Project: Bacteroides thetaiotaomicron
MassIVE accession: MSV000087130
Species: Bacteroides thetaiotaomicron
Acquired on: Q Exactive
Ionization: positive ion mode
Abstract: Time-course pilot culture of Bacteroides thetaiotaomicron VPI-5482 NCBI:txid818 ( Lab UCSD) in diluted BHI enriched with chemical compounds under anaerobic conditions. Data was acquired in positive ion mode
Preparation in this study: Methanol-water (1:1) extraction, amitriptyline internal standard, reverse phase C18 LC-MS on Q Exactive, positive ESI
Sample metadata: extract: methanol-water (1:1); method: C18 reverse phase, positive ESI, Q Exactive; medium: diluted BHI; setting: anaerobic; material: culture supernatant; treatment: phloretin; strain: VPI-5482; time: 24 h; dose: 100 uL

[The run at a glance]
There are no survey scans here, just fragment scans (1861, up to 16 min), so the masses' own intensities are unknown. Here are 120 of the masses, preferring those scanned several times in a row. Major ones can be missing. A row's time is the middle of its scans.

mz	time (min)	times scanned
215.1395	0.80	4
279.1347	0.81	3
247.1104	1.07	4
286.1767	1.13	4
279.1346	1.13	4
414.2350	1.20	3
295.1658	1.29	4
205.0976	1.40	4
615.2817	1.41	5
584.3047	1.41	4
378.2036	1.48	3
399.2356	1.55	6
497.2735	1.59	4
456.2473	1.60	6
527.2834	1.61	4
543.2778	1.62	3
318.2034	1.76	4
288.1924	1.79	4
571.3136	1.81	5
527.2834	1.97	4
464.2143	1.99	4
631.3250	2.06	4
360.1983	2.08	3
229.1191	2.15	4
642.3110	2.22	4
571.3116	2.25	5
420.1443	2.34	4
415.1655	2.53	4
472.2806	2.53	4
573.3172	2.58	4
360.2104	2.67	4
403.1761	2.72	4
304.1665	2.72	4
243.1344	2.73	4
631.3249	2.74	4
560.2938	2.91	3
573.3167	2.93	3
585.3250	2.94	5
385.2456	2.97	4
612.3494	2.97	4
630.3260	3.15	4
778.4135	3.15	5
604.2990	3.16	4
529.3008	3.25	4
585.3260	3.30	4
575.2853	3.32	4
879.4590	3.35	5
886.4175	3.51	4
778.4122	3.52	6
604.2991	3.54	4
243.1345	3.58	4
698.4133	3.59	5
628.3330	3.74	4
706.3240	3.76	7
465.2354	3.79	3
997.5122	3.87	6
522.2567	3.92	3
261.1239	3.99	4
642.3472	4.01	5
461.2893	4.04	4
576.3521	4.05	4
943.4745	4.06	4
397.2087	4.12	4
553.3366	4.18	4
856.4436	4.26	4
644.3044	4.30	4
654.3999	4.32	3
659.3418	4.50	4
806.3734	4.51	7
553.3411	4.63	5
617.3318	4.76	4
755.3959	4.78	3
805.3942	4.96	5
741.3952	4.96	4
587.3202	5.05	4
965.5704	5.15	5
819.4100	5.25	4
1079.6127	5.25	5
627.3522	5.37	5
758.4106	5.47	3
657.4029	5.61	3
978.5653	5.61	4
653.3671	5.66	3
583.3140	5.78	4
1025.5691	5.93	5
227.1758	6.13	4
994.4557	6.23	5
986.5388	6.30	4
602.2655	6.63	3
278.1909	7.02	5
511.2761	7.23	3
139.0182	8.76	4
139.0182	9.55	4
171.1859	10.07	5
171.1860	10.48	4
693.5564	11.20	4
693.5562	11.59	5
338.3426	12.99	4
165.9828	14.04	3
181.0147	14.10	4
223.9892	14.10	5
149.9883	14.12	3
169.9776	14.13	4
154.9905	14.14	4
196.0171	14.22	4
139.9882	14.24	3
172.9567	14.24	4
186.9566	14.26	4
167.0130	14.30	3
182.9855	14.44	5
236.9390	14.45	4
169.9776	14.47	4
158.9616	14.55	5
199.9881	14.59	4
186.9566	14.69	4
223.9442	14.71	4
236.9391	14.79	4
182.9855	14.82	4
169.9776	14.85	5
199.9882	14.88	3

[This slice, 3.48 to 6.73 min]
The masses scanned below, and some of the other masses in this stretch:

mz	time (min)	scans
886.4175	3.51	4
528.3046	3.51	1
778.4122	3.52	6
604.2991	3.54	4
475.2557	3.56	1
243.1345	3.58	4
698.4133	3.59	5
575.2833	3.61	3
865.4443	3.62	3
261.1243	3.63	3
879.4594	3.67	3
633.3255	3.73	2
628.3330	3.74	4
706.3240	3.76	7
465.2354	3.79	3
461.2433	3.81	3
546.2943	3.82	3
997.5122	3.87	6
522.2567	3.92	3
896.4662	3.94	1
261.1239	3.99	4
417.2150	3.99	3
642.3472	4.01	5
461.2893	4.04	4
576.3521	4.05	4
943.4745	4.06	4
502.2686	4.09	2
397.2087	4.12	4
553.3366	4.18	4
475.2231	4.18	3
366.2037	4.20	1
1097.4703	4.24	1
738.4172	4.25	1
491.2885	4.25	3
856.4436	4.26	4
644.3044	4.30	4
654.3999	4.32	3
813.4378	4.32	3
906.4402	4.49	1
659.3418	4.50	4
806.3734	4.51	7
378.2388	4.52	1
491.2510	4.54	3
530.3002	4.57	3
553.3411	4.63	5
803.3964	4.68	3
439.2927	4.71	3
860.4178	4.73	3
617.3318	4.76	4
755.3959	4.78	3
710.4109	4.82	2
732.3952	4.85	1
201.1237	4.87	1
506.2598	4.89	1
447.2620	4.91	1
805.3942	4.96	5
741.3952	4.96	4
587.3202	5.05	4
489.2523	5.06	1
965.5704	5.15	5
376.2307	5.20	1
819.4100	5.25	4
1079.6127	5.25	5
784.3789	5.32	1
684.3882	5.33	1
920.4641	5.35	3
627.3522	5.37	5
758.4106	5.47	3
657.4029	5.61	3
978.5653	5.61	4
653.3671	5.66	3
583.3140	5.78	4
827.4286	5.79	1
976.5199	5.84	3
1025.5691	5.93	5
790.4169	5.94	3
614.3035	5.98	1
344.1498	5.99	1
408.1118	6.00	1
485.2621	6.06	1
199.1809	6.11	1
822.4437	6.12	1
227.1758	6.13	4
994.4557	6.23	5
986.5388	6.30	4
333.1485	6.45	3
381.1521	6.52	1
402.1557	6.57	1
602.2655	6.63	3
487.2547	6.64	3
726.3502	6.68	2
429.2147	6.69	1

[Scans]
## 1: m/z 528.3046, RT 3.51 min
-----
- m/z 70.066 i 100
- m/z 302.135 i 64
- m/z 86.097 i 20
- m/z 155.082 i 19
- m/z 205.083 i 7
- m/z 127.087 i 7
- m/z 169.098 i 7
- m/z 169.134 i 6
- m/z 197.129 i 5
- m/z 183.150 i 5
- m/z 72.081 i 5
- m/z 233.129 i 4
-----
Likely formula C24H41N5O8 ([M+H]+, ion C24H42N5O8+). Class: Polypeptides.
Peaks:
302.135 C12H20N3O6+
233.129 C13H17N2O2+
205.083 C7H13N2O5+
197.129 C10H17N2O2+
183.150 C10H19N2O+
169.134 C9H17N2O+
169.098 C8H13N2O2+
155.082 C7H11N2O2+
127.087 C6H11N2O+
86.097 C5H12N+
72.081 C4H10N+
70.066 C4H8N+

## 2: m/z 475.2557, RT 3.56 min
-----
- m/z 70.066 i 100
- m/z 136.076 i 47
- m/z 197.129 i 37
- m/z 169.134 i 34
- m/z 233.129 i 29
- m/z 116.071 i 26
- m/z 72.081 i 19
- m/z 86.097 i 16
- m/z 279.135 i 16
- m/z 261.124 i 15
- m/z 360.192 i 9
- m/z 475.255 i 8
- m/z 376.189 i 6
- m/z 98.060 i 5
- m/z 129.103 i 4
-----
Likely formula C24H34N4O6 ([M+H]+, ion C24H35N4O6+). Class: Polypeptides.
Peaks:
475.255 precursor
360.192 C19H26N3O4+
279.135 C14H19N2O4+
261.124 C14H17N2O3+
233.129 C13H17N2O2+
197.129 C10H17N2O2+
169.134 C9H17N2O+
136.076 C8H10NO+
129.103 C6H13N2O+
116.071 C5H10NO2+
98.060 C5H8NO+
86.097 C5H12N+
72.081 C4H10N+
70.066 C4H8N+
Chance of each structure for C24H34N4O6 [M+H]+:
22% CC(C)C(N)C(=O)N1CCCC1C(=O)NC(Cc1ccc(O)cc1)C(=O)N1CCCC1C(=O)O (in silico)
78% something else

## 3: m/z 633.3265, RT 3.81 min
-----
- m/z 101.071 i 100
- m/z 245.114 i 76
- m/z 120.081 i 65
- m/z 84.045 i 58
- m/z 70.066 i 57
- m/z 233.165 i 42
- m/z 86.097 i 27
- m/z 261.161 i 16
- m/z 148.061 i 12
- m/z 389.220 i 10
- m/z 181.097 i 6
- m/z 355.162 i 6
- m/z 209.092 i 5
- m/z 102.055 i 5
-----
Likely formula C30H44N6O9 ([M+H]+, ion C30H45N6O9+). Class: Polypeptides.
Peaks:
389.220 C20H29N4O4+
355.162 C15H23N4O6+
261.161 C15H21N2O2+
245.114 C10H17N2O5+
233.165 C14H21N2O+
209.092 C10H13N2O3+
181.097 C9H13N2O2+
148.061 C5H10NO4+
120.081 C8H10N+
102.055 C4H8NO2+
101.071 C4H9N2O+
86.097 C5H12N+
84.045 C4H6NO+
70.066 C4H8N+
Chance of each structure for C30H44N6O9 [M+H]+:
19% CC(C)CC(NC(=O)C(N)Cc1ccccc1)C(=O)NC(CCC(N)=O)C(=O)N1CCCC1C(=O)NC(CCC(=O)O)C(=O)O (in silico)
81% something else

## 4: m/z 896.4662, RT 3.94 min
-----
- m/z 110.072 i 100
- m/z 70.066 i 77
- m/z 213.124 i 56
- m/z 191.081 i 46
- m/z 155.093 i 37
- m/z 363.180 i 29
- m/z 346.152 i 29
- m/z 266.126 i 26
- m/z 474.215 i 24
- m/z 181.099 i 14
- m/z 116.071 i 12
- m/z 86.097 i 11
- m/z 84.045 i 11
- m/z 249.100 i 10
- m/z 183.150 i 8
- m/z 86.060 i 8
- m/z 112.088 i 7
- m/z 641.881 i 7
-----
By mass alone: 155.093 C6H11N4O+, 116.071 C5H10NO2+, 110.072 C5H8N3+, 86.097 C5H12N+, 86.060 C4H8NO+, 84.045 C4H6NO+, 70.066 C4H8N+. Often a marker: 110.072 (histidine immonium), 70.066 (proline immonium); isomers are possible. No confident formula. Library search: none.

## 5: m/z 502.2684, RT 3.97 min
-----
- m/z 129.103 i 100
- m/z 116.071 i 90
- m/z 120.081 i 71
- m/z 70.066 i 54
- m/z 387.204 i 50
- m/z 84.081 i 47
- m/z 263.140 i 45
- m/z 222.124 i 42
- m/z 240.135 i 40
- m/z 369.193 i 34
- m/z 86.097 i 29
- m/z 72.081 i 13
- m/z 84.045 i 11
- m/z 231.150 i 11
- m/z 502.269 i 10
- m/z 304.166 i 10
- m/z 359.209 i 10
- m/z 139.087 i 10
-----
Likely formula C25H35N5O6 ([M+H]+, ion C25H36N5O6+).
Peaks:
502.269 precursor
387.204 C20H27N4O4+
369.193 C20H25N4O3+
359.209 C19H27N4O3+
304.166 C16H22N3O3+
263.140 C14H19N2O3+
240.135 C11H18N3O3+
231.150 C14H19N2O+
222.124 C11H16N3O2+
139.087 C7H11N2O+
129.103 C6H13N2O+
120.081 C8H10N+
116.071 C5H10NO2+
86.097 C5H12N+
84.081 C5H10N+
84.045 C4H6NO+
72.081 C4H10N+
70.066 C4H8N+
Chance of each structure for C25H35N5O6 [M+H]+:
20% NCCCCC(NC(=O)C1CCC(=O)N1)C(=O)NC(Cc1ccccc1)C(=O)N1CCCC1C(=O)O (in silico)
80% something else

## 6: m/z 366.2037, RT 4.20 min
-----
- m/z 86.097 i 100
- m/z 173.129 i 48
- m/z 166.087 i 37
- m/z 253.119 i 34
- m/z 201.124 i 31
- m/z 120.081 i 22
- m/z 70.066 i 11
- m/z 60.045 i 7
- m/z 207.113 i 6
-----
Likely formula C18H27N3O5 ([M+H]+, ion C18H28N3O5+). Class: Polypeptides.
Peaks:
253.119 C12H17N2O4+
207.113 C11H15N2O2+
201.124 C9H17N2O3+
173.129 C8H17N2O2+
166.087 C9H12NO2+
120.081 C8H10N+
86.097 C5H12N+
70.066 C4H8N+
60.045 C2H6NO+
Chance of each structure for C18H27N3O5 [M+H]+:
50% Ile-Ser-Phe, CCC(C)C(N)C(=O)NC(CO)C(=O)NC(Cc1ccccc1)C(=O)O
12% Leu-Ser-Phe, CC(C)CC(N)C(=O)NC(CO)C(=O)NC(Cc1ccccc1)C(=O)O
38% something else

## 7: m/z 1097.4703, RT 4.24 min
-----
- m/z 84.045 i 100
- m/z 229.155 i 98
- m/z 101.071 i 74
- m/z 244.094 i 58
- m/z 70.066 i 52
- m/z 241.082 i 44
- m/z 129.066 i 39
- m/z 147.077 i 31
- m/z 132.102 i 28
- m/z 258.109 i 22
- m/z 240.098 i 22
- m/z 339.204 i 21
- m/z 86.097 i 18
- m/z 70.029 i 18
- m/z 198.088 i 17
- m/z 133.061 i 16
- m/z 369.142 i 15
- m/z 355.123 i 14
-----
By mass alone: 147.077 C5H11N2O3+, 132.102 C6H14NO2+, 129.066 C5H9N2O2+, 101.071 C4H9N2O+, 86.097 C5H12N+, 84.045 C4H6NO+, 70.066 C4H8N+, 70.029 C3H4NO+. Often a marker: 86.097 (leucine or isoleucine immonium), 84.045 (glutamate or glutamine fragment), 70.066 (proline immonium); isomers are possible. No confident formula. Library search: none.

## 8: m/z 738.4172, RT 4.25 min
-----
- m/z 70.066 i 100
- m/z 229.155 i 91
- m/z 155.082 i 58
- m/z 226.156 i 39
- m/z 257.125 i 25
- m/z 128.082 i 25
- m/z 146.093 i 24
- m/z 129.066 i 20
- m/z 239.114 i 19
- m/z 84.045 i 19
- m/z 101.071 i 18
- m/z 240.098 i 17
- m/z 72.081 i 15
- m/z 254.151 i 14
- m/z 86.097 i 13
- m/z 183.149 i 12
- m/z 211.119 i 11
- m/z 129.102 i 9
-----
Likely formula C33H55N9O10 ([M+H]+, ion C33H56N9O10+).
Peaks:
240.098 C10H14N3O4+
239.114 C10H15N4O3+
229.155 C11H21N2O3+
226.156 C11H20N3O2+
211.119 C9H15N4O2+
183.149 C10H19N2O+
155.082 C7H11N2O2+
146.093 C5H12N3O2+
129.102 C6H13N2O+
129.066 C5H9N2O2+
128.082 C5H10N3O+
101.071 C4H9N2O+
86.097 C5H12N+
84.045 C4H6NO+
72.081 C4H10N+
70.066 C4H8N+

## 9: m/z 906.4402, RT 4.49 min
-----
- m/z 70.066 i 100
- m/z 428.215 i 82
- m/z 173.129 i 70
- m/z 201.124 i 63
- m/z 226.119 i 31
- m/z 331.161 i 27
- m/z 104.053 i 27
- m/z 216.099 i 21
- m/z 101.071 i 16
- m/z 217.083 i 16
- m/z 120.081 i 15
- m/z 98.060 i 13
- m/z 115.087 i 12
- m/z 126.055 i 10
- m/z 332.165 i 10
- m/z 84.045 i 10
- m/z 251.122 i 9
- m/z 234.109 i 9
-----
Likely formula C41H63N9O12S ([M+H]+, ion C41H64N9O12S+).
Peaks:
331.161 C12H27O10+
234.109 C8H16N3O5+
201.124 C9H17N2O3+
173.129 C8H17N2O2+
126.055 C6H8NO2+
120.081 C8H10N+
115.087 C5H11N2O+
104.053 C4H10NS+
101.071 C4H9N2O+
98.060 C5H8NO+
84.045 C4H6NO+
70.066 C4H8N+
Chance of each structure for C41H63N9O12S [M+H]+:
17% CSCCC(NC(=O)C(NC(=O)C(N)C(C)O)C(C)C)C(=O)NC(Cc1ccccc1)C(=O)N1CCCC1C(=O)N1CCCC1C(=O)NC(CCC(N)=O)C(=O)NC(CO)C(=O)O (in silico)
83% something else

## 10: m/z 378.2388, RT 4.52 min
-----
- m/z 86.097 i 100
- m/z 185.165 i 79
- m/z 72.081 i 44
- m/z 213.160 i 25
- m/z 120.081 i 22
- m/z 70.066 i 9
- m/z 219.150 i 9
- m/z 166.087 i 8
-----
Likely formula C20H31N3O4 ([M+H]+, ion C20H32N3O4+).
Peaks:
219.150 C13H19N2O+
213.160 C11H21N2O2+
185.165 C10H21N2O+
166.087 C9H12NO2+
120.081 C8H10N+
86.097 C5H12N+
72.081 C4H10N+
70.066 C4H8N+
Chance of each structure for C20H31N3O4 [M+H]+:
44% Ile-Val-Phe, CCC(C)C(N)C(=O)NC(C(=O)NC(Cc1ccccc1)C(=O)O)C(C)C
4% Leu-Val-Phe, CC(C)CC(N)C(=O)NC(C(=O)NC(Cc1ccccc1)C(=O)O)C(C)C
3% Val-Ile-Phe, CCC(C)C(NC(=O)C(N)C(C)C)C(=O)NC(Cc1ccccc1)C(=O)O
49% something else

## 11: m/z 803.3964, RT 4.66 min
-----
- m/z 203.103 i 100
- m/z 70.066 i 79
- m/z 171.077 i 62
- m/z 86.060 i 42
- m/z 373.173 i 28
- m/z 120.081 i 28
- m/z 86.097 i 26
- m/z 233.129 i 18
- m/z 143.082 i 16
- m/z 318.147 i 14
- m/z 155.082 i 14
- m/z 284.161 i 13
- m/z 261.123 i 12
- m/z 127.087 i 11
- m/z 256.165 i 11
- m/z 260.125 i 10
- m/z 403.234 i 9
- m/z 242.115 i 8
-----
Likely formula C37H54N8O12 ([M+H]+, ion C37H55N8O12+). Class: Polypeptides.
Peaks:
318.147 C17H16N7+
284.161 C13H22N3O4+
261.123 C14H17N2O3+
233.129 C13H17N2O2+
203.103 C8H15N2O4+
171.077 C7H11N2O3+
155.082 C7H11N2O2+
143.082 C6H11N2O2+
127.087 C6H11N2O+
120.081 C8H10N+
86.097 C5H12N+
86.060 C4H8NO+
70.066 C4H8N+

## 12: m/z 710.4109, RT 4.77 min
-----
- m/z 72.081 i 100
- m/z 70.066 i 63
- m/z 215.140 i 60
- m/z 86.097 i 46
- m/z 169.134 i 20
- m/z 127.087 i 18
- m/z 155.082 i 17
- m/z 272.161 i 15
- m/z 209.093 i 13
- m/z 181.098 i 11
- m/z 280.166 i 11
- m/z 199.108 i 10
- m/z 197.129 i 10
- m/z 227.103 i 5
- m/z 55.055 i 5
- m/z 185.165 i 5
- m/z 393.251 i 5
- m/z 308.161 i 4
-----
[M+H]+ of C33H55N7O10; probably CC(C)CC(NC(=O)C(NC(=O)C1CCCN1C(=O)C(N)CCC(=O)O)C(C)C)C(=O)NCC(=O)N1CCCC1C(=O)NC(C(=O)O)C(C)C or a near isomer.
Peaks:
393.251 C20H33N4O4+
280.166 C14H22N3O3+
272.161 C12H22N3O4+
227.103 C10H15N2O4+
215.140 C10H19N2O3+
209.093 C10H13N2O3+
199.108 C9H15N2O3+
197.129 C10H17N2O2+
185.165 C10H21N2O+
181.098 C9H13N2O2+
169.134 C9H17N2O+
155.082 C7H11N2O2+
127.087 C6H11N2O+
86.097 C5H12N+
72.081 C4H10N+
70.066 C4H8N+
55.055 C4H7+

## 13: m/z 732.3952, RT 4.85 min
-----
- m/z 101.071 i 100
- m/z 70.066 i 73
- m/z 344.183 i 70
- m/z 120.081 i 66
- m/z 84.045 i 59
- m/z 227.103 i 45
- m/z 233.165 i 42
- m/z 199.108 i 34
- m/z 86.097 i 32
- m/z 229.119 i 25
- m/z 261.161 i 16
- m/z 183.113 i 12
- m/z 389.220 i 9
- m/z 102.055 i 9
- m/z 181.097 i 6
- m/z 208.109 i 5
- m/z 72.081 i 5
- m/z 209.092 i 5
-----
Comes out with scan 12, and together they fit one molecule, C33H55N7O10, as [M+H]+ there and [M+Na]+ here. Going by this scan only: Likely formula C35H53N7O10 ([M+H]+, ion C35H54N7O10+). Class: Carboxylic acids and derivatives.
Peaks:
389.220 C20H29N4O4+
261.161 C15H21N2O2+
233.165 C14H21N2O+
229.119 C10H17N2O4+
227.103 C10H15N2O4+
209.092 C10H13N2O3+
208.109 C10H14N3O2+
199.108 C9H15N2O3+
183.113 C9H15N2O2+
181.097 C9H13N2O2+
120.081 C8H10N+
102.055 C4H8NO2+
101.071 C4H9N2O+
86.097 C5H12N+
84.045 C4H6NO+
72.081 C4H10N+
70.066 C4H8N+
Chance of each structure for C35H53N7O10 [M+H]+:
19% CC(C)CC(NC(=O)C(N)Cc1ccccc1)C(=O)NC(CCC(N)=O)C(=O)N1CCCC1C(=O)NC(CCC(=O)O)C(=O)NC(C(=O)O)C(C)C (in silico)
81% something else

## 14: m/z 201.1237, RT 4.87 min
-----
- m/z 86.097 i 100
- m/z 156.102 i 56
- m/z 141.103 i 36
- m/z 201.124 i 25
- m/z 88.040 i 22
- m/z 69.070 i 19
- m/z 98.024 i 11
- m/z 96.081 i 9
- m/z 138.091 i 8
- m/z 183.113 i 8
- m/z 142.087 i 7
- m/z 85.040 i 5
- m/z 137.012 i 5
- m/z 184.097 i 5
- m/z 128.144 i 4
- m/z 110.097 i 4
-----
Tentative composition C9H17N2O3+.
Peaks:
201.124 precursor
184.097 C9H14NO3+ loss of NH3
183.113 C9H15N2O2+ loss of H2O
156.102 C8H14NO2+ loss of CH3NO
142.087 C7H12NO2+ loss of C2H5NO
141.103 C7H13N2O+ loss of C2H4O2
138.091 C8H12NO+ loss of CH5NO2
110.097 C7H12N+ loss of C2H5NO3
98.024 C4H4NO2+
96.081 C6H10N+
88.040 C3H6NO2+
86.097 C5H12N+
85.040 C3H5N2O+
69.070 C5H9+

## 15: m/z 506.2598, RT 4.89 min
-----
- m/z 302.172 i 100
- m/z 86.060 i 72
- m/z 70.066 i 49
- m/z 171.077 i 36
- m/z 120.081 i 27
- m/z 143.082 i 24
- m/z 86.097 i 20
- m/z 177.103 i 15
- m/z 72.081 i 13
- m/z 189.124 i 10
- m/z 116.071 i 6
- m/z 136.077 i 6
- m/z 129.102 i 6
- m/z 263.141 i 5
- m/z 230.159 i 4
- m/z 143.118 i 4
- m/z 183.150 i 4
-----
Likely formula C24H35N5O7 ([M+H]+, ion C24H36N5O7+). Class: Carboxylic acids and derivatives.
Peaks:
302.172 C13H24N3O5+
189.124 C8H17N2O3+
183.150 C10H19N2O+
177.103 C10H13N2O+
171.077 C7H11N2O3+
143.118 C7H15N2O+
143.082 C6H11N2O2+
136.077 C8H10NO+
129.102 C6H13N2O+
120.081 C8H10N+
116.071 C5H10NO2+
86.097 C5H12N+
86.060 C4H8NO+
72.081 C4H10N+
70.066 C4H8N+

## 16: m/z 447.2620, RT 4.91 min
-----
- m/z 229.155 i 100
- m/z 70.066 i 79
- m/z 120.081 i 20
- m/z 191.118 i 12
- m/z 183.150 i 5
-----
Likely formula C23H34N4O5 ([M+H]+, ion C23H35N4O5+). Class: Polypeptides.
Peaks:
229.155 C11H21N2O3+
191.118 C11H15N2O+
183.150 C10H19N2O+
120.081 C8H10N+
70.066 C4H8N+

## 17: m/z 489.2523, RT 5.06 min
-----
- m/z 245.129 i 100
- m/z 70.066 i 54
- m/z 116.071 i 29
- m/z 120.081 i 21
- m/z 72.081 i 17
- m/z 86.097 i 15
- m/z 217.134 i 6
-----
Ion formula C28H33N4O4+; adduct and structure open. Class: Carboxylic acids and derivatives.
Peaks:
245.129 C14H17N2O2+
217.134 C13H17N2O+
120.081 C8H10N+
116.071 C5H10NO2+
86.097 C5H12N+
72.081 C4H10N+
70.066 C4H8N+

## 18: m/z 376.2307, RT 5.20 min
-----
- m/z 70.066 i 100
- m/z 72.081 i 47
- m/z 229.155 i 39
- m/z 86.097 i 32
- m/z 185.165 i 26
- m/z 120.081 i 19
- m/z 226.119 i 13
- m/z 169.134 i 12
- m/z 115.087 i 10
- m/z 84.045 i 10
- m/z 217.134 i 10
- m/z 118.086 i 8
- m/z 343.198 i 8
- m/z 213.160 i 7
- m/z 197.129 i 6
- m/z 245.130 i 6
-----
By mass alone: 169.134 C9H17N2O+, 120.081 C8H10N+, 118.086 C5H12NO2+, 115.087 C5H11N2O+, 86.097 C5H12N+, 84.045 C4H6NO+, 72.081 C4H10N+, 70.066 C4H8N+. Often a marker: 120.081 (phenylalanine immonium), 86.097 (leucine or isoleucine immonium), 70.066 (proline immonium); isomers are possible. No confident formula. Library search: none.

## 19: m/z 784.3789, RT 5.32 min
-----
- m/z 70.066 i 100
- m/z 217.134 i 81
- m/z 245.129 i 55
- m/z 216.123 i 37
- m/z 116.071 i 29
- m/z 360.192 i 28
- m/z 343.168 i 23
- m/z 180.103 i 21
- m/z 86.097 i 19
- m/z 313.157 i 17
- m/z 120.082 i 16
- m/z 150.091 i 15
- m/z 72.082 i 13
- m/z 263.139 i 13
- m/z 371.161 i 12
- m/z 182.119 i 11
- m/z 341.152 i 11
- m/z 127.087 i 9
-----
Likely formula C39H53N5O12 ([M+H]+, ion C39H54N5O12+).
Peaks:
371.161 C20H23N2O5+
360.192 C19H26N3O4+
343.168 C22H21N3O+•
341.152 C22H19N3O+•
263.139 C14H19N2O3+
245.129 C14H17N2O2+
217.134 C13H17N2O+
216.123 C10H18NO4+
182.119 C10H16NO2+
180.103 C10H14NO2+
150.091 C9H12NO+
127.087 C6H11N2O+
120.082 C8H10N+
116.071 C5H10NO2+
86.097 C5H12N+
72.082 C4H10N+
70.066 C4H8N+
Chance of each structure for C39H53N5O12 [M+H]+:
12% CC(C)C(NCC(=O)C(O)C(O)C(O)CO)C(=O)NC(Cc1ccc(O)cc1)C(=O)N1CCCC1C(=O)NC(Cc1ccccc1)C(=O)N1CCCC1C(=O)O (in silico)
3% CC(C)C(NC(=O)C(Cc1ccc(O)cc1)NCC(=O)C(O)C(O)C(O)CO)C(=O)N1CCCC1C(=O)NC(Cc1ccccc1)C(=O)N1CCCC1C(=O)O (in silico)
85% something else

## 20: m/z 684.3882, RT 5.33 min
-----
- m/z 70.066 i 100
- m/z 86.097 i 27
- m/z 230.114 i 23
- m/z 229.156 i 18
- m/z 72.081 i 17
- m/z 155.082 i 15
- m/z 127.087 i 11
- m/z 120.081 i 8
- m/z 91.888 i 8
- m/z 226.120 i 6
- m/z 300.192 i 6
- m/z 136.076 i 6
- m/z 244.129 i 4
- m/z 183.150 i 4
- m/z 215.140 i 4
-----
By mass alone: 155.082 C7H11N2O2+, 136.076 C8H10NO+, 127.087 C6H11N2O+, 120.081 C8H10N+, 86.097 C5H12N+, 72.081 C4H10N+, 70.066 C4H8N+. Often a marker: 86.097 (leucine or isoleucine immonium), 70.066 (proline immonium); isomers are possible. No confident formula. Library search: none.

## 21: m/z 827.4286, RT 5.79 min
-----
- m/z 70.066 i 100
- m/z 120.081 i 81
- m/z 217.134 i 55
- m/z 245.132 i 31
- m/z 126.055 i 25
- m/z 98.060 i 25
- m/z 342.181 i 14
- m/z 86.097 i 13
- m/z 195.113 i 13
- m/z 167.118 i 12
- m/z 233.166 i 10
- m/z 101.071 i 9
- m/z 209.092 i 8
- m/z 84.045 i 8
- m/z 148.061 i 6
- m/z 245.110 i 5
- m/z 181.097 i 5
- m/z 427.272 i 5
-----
Ion formula C40H59N8O11+; adduct and structure open.
Peaks:
427.272 C24H35N4O3+
342.181 C19H24N3O3+
245.110 C5H17N4O7+
233.166 C14H21N2O+
217.134 C13H17N2O+
209.092 C10H13N2O3+
195.113 C10H15N2O2+
181.097 C9H13N2O2+
167.118 C9H15N2O+
148.061 C5H10NO4+
126.055 C6H8NO2+
120.081 C8H10N+
101.071 C4H9N2O+
98.060 C5H8NO+
86.097 C5H12N+
84.045 C4H6NO+
70.066 C4H8N+

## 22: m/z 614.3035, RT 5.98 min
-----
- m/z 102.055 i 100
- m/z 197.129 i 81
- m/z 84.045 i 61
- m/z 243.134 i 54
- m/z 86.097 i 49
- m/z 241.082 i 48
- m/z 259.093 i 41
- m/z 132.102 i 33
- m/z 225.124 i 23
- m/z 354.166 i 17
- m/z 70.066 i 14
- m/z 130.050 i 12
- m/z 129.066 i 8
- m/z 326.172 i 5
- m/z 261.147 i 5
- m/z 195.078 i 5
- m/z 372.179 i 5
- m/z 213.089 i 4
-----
Likely formula C27H43N5O11 ([M+H]+, ion C27H44N5O11+). Class: Polypeptides.
Peaks:
354.166 C16H24N3O6+
326.172 C15H24N3O5+
259.093 C10H15N2O6+
243.134 C11H19N2O4+
241.082 C10H13N2O5+
225.124 C11H17N2O3+
197.129 C10H17N2O2+
195.078 C9H11N2O3+
132.102 C6H14NO2+
130.050 C5H8NO3+
129.066 C5H9N2O2+
102.055 C4H8NO2+
86.097 C5H12N+
84.045 C4H6NO+
70.066 C4H8N+
Chance of each structure for C27H43N5O11 [M+H]+:
11% CC(C)CC(NC(=O)C(CCC(=O)O)NC(=O)C(CCC(=O)O)NC(=O)C(CC(C)C)NC(=O)C1CCC(=O)N1)C(=O)O (in silico)
5% CCC(C)C(NC(=O)C(CCC(=O)O)NC(=O)C(CCC(=O)O)NC(=O)C(NC(=O)C1CCC(=O)N1)C(C)CC)C(=O)O (in silico)
84% something else

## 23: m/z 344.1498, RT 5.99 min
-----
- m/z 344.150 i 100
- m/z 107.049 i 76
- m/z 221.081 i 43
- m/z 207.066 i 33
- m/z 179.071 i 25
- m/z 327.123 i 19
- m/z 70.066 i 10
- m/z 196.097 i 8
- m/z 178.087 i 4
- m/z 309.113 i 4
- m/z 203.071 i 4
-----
Ion formula C19H22NO5+; adduct and structure open.
Peaks:
344.150 precursor
327.123 C19H19O5+ loss of NH3
309.113 C19H17O4+ loss of H2O + NH3
221.081 C12H13O4+
207.066 C11H11O4+
203.071 C12H11O3+
196.097 C10H14NO3+
179.071 C10H11O3+
178.087 C10H12NO2+
107.049 C7H7O+
70.066 C4H8N+

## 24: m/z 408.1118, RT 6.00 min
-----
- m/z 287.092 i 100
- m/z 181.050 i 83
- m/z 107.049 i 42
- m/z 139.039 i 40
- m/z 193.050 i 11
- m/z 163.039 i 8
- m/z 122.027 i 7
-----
Ion formula C19H22NO7S+; adduct and structure open.
Peaks:
287.092 C16H15O5+
193.050 C10H9O4+
181.050 C9H9O4+
163.039 C9H7O3+
139.039 C7H7O3+
122.027 C3H8NO2S+
107.049 C7H7O+

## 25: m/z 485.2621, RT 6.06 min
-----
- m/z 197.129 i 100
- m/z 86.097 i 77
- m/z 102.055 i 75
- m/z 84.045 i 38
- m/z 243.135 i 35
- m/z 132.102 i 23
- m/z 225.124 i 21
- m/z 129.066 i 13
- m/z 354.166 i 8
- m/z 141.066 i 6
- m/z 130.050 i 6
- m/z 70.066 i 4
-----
Likely formula C22H36N4O8 ([M+H]+, ion C22H37N4O8+). Class: Polypeptides.
Peaks:
354.166 C16H24N3O6+
243.135 C11H19N2O4+
225.124 C11H17N2O3+
197.129 C10H17N2O2+
141.066 C6H9N2O2+
132.102 C6H14NO2+
130.050 C5H8NO3+
129.066 C5H9N2O2+
102.055 C4H8NO2+
86.097 C5H12N+
84.045 C4H6NO+
70.066 C4H8N+

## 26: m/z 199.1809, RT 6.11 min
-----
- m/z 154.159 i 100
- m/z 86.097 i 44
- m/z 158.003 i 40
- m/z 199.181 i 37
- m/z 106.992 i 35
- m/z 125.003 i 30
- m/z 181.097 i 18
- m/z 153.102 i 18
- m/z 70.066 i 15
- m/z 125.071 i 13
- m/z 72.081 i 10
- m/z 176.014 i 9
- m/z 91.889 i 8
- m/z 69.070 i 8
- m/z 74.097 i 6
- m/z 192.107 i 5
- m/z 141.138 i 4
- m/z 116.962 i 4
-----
Ion formula C11H23N2O+; adduct and structure open. May be an in-source fragment.
Peaks:
199.181 precursor
154.159 C10H20N+ loss of CH3NO
141.138 C8H17N2+ loss of C3H6O
86.097 C5H12N+
74.097 C4H12N+
72.081 C4H10N+
70.066 C4H8N+
69.070 C5H9+

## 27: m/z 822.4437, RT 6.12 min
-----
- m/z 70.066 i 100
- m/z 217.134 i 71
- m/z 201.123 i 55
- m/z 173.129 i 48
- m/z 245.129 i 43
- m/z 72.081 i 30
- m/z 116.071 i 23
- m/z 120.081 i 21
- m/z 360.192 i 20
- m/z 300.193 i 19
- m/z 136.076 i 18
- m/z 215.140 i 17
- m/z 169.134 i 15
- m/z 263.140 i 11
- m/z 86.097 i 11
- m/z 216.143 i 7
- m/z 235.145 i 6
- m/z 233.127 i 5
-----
Likely formula C42H59N7O10 ([M+H]+, ion C42H60N7O10+). Class: Carboxylic acids and derivatives.
Peaks:
360.192 C19H26N3O4+
263.140 C14H19N2O3+
245.129 C14H17N2O2+
235.145 C13H19N2O2+
217.134 C13H17N2O+
215.140 C10H19N2O3+
201.123 C9H17N2O3+
173.129 C8H17N2O2+
169.134 C9H17N2O+
136.076 C8H10NO+
120.081 C8H10N+
116.071 C5H10NO2+
86.097 C5H12N+
72.081 C4H10N+
70.066 C4H8N+
Chance of each structure for C42H59N7O10 [M+H]+:
7% CC(C)CC(NC(=O)C(N)CO)C(=O)NC(C(=O)NC(Cc1ccc(O)cc1)C(=O)N1CCCC1C(=O)NC(Cc1ccccc1)C(=O)N1CCCC1C(=O)O)C(C)C (in silico)
3% CCC(C)C(NC(=O)C(N)CO)C(=O)NC(C(=O)NC(Cc1ccc(O)cc1)C(=O)N1CCCC1C(=O)NC(Cc1ccccc1)C(=O)N1CCCC1C(=O)O)C(C)C (in silico)
90% something else

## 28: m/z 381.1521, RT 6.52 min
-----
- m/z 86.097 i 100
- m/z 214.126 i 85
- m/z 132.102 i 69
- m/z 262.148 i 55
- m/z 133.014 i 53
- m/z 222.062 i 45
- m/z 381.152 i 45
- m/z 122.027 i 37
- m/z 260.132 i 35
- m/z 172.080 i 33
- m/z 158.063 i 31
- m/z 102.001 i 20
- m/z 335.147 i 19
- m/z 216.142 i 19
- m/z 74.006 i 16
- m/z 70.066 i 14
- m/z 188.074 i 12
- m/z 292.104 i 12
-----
Likely formula C15H28N2O5S2 ([M+H]+, ion C15H29N2O5S2+). Class: Carboxylic acids and derivatives.
Peaks:
381.152 precursor
335.147 C14H27N2O3S2+ loss of CH2O2
292.104 C12H22NO3S2+ loss of C3H7NO2
262.148 C12H24NO3S+
260.132 C12H22NO3S+
222.062 C8H16NO2S2+
216.142 C11H22NOS+
214.126 C11H20NOS+
188.074 C8H14NO2S+
172.080 C8H14NOS+
158.063 C7H12NOS+
132.102 C6H14NO2+
122.027 C3H8NO2S+
102.001 C3H4NOS+
86.097 C5H12N+
74.006 C2H4NS+
70.066 C4H8N+

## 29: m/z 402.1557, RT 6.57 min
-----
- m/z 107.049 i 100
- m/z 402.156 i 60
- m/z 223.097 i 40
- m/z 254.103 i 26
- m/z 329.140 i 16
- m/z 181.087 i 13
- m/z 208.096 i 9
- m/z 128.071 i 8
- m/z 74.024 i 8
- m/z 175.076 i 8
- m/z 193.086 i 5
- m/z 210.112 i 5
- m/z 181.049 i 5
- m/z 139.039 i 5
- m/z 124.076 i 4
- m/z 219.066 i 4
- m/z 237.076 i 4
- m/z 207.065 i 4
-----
Ion formula C21H24NO7+; adduct and structure open.
Peaks:
402.156 precursor
329.140 C19H21O5+ loss of C2H3NO2
254.103 C12H16NO5+
237.076 C12H13O5+
223.097 C12H15O4+
219.066 C12H11O4+
210.112 C11H16NO3+
208.096 C11H14NO3+
207.065 C11H11O4+
193.086 C11H13O3+
181.087 C10H13O3+
181.049 C9H9O4+
175.076 C11H11O2+
139.039 C7H7O3+
128.071 C6H10NO2+
124.076 C7H10NO+
107.049 C7H7O+
74.024 C2H4NO2+

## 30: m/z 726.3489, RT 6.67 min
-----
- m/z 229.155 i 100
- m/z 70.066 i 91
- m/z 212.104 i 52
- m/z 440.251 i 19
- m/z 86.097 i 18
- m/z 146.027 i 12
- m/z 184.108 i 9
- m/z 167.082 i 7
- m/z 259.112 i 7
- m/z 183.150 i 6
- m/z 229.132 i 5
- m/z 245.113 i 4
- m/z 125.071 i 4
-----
Likely formula C32H51N7O10S ([M+H]+, ion C32H52N7O10S+).
Peaks:
245.113 C10H17N2O5+
229.155 C11H21N2O3+
212.104 C9H14N3O3+
184.108 C8H14N3O2+
183.150 C10H19N2O+
167.082 C8H11N2O2+
146.027 C5H8NO2S+
125.071 C6H9N2O+
86.097 C5H12N+
70.066 C4H8N+

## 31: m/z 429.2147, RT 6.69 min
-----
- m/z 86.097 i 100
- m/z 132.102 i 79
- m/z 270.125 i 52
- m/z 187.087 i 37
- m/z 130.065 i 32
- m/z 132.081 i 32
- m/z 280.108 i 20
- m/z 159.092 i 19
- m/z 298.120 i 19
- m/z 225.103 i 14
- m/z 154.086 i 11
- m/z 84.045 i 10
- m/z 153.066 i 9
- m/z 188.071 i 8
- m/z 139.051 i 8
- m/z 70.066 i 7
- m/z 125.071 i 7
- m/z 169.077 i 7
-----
Likely formula C22H28N4O5 ([M+H]+, ion C22H29N4O5+). Class: Carboxylic acids and derivatives.
Peaks:
298.120 C16H16N3O3+
280.108 C16H14N3O2+
270.125 C15H16N3O2+
225.103 C14H13N2O+
188.071 C11H10NO2+
187.087 C11H11N2O+
169.077 C11H9N2+
159.092 C10H11N2+
154.086 C8H12NO2+
153.066 C7H9N2O2+
139.051 C6H7N2O2+
132.102 C6H14NO2+
132.081 C9H10N+
130.065 C9H8N+
125.071 C6H9N2O+
86.097 C5H12N+
84.045 C4H6NO+
70.066 C4H8N+
Chance of each structure for C22H28N4O5 [M+H]+:
8% CC(C)CC(NC(=O)C(Cc1c[nH]c2ccccc12)NC(=O)C1CCC(=O)N1)C(=O)O (in silico)
6% CCC(C)C(NC(=O)C(Cc1c[nH]c2ccccc12)NC(=O)C1CCC(=O)N1)C(=O)O (in silico)
86% something else

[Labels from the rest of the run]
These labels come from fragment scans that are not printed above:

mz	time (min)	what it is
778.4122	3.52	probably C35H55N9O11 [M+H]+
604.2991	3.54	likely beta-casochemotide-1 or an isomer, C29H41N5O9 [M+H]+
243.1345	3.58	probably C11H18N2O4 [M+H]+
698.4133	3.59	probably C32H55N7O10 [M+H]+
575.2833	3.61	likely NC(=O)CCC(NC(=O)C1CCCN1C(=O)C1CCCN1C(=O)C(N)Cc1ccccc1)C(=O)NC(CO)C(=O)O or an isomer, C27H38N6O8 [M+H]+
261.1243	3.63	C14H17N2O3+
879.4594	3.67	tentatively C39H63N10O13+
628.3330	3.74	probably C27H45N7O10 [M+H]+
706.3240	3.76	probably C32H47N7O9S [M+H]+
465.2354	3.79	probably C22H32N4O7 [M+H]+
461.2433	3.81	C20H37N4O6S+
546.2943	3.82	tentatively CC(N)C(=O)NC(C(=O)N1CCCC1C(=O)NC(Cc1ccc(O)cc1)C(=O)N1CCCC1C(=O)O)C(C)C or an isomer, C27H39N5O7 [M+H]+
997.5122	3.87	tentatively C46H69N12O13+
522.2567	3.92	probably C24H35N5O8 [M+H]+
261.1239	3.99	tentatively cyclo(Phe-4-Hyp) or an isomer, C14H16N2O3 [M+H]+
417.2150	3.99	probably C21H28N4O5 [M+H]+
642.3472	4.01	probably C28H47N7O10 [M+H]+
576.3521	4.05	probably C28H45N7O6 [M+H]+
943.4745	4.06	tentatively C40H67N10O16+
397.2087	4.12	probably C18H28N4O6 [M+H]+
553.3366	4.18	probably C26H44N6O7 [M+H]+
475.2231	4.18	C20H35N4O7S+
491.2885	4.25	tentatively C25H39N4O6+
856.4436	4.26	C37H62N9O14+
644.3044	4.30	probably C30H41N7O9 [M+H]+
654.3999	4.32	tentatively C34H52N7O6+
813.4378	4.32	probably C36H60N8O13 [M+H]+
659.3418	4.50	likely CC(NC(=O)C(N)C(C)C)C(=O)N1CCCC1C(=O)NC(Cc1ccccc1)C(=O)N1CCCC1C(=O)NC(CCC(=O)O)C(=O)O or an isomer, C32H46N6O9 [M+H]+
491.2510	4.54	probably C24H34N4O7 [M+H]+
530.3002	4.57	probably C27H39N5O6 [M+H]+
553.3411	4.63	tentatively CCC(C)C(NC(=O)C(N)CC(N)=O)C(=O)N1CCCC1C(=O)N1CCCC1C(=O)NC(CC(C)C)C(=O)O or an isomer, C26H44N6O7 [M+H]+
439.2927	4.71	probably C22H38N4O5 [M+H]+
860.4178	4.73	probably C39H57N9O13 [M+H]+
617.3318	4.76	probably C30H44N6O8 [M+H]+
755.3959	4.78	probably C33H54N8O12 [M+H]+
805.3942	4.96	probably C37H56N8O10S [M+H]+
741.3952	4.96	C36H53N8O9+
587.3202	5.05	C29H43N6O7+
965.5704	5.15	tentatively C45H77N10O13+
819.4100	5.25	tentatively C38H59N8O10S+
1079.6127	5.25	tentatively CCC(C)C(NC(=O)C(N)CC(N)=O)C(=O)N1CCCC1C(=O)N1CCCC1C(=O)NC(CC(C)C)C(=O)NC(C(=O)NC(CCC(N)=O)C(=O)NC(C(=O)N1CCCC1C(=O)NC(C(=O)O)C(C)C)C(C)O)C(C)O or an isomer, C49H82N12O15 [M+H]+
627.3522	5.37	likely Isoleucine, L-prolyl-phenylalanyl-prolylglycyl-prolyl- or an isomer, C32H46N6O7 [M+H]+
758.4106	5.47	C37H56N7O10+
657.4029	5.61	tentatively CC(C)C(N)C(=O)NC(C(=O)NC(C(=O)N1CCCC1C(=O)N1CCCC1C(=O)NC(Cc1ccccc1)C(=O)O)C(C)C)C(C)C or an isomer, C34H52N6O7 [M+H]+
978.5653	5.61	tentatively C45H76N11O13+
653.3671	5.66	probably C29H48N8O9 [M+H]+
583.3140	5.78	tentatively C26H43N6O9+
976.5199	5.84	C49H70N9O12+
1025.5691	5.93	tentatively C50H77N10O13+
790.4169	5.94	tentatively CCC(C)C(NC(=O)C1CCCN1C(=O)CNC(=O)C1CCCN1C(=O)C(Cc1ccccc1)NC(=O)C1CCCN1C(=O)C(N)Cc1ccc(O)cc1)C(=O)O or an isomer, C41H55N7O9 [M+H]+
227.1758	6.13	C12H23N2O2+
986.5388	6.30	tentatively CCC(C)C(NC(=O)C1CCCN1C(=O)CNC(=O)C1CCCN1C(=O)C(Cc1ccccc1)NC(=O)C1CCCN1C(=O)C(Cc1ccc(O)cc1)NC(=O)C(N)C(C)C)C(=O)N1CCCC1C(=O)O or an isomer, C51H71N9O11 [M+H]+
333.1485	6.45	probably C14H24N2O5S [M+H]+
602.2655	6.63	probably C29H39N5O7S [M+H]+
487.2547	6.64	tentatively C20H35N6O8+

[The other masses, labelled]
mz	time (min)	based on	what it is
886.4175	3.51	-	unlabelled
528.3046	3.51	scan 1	probably C24H41N5O8 [M+H]+
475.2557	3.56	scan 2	probably C24H34N4O6 [M+H]+
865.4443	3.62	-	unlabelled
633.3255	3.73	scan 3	probably C30H44N6O9 [M+H]+
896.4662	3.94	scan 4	unlabelled
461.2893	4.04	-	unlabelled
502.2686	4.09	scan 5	probably C25H35N5O6 [M+H]+
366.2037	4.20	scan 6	probably C18H27N3O5 [M+H]+
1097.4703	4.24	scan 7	unlabelled
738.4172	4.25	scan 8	probably C33H55N9O10 [M+H]+
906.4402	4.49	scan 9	probably C41H63N9O12S [M+H]+
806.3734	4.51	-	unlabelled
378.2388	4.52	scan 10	probably C20H31N3O4 [M+H]+
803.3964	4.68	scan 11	probably C37H54N8O12 [M+H]+
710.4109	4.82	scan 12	likely CC(C)CC(NC(=O)C(NC(=O)C1CCCN1C(=O)C(N)CCC(=O)O)C(C)C)C(=O)NCC(=O)N1CCCC1C(=O)NC(C(=O)O)C(C)C or an isomer, C33H55N7O10 [M+H]+
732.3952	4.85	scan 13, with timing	probably C35H53N7O10 [M+H]+, though it may just be [M+Na]+ of the molecule that gives 710.4109 (C33H55N7O10)
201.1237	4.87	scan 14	tentatively C9H17N2O3+
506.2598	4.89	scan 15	probably C24H35N5O7 [M+H]+
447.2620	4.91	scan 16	probably C23H34N4O5 [M+H]+
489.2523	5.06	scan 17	C28H33N4O4+
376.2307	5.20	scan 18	unlabelled
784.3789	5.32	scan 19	probably C39H53N5O12 [M+H]+
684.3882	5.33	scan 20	unlabelled
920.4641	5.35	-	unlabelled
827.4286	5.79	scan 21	C40H59N8O11+
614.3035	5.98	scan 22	probably C27H43N5O11 [M+H]+
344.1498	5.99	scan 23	C19H22NO5+
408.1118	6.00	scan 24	C19H22NO7S+
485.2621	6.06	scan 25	probably C22H36N4O8 [M+H]+
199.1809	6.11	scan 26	probably C11H23N2O+
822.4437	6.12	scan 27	probably C42H59N7O10 [M+H]+
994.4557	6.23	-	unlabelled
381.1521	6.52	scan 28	probably C15H28N2O5S2 [M+H]+
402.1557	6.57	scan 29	C21H24NO7+
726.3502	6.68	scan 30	probably C32H51N7O10S [M+H]+
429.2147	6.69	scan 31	probably C22H28N4O5 [M+H]+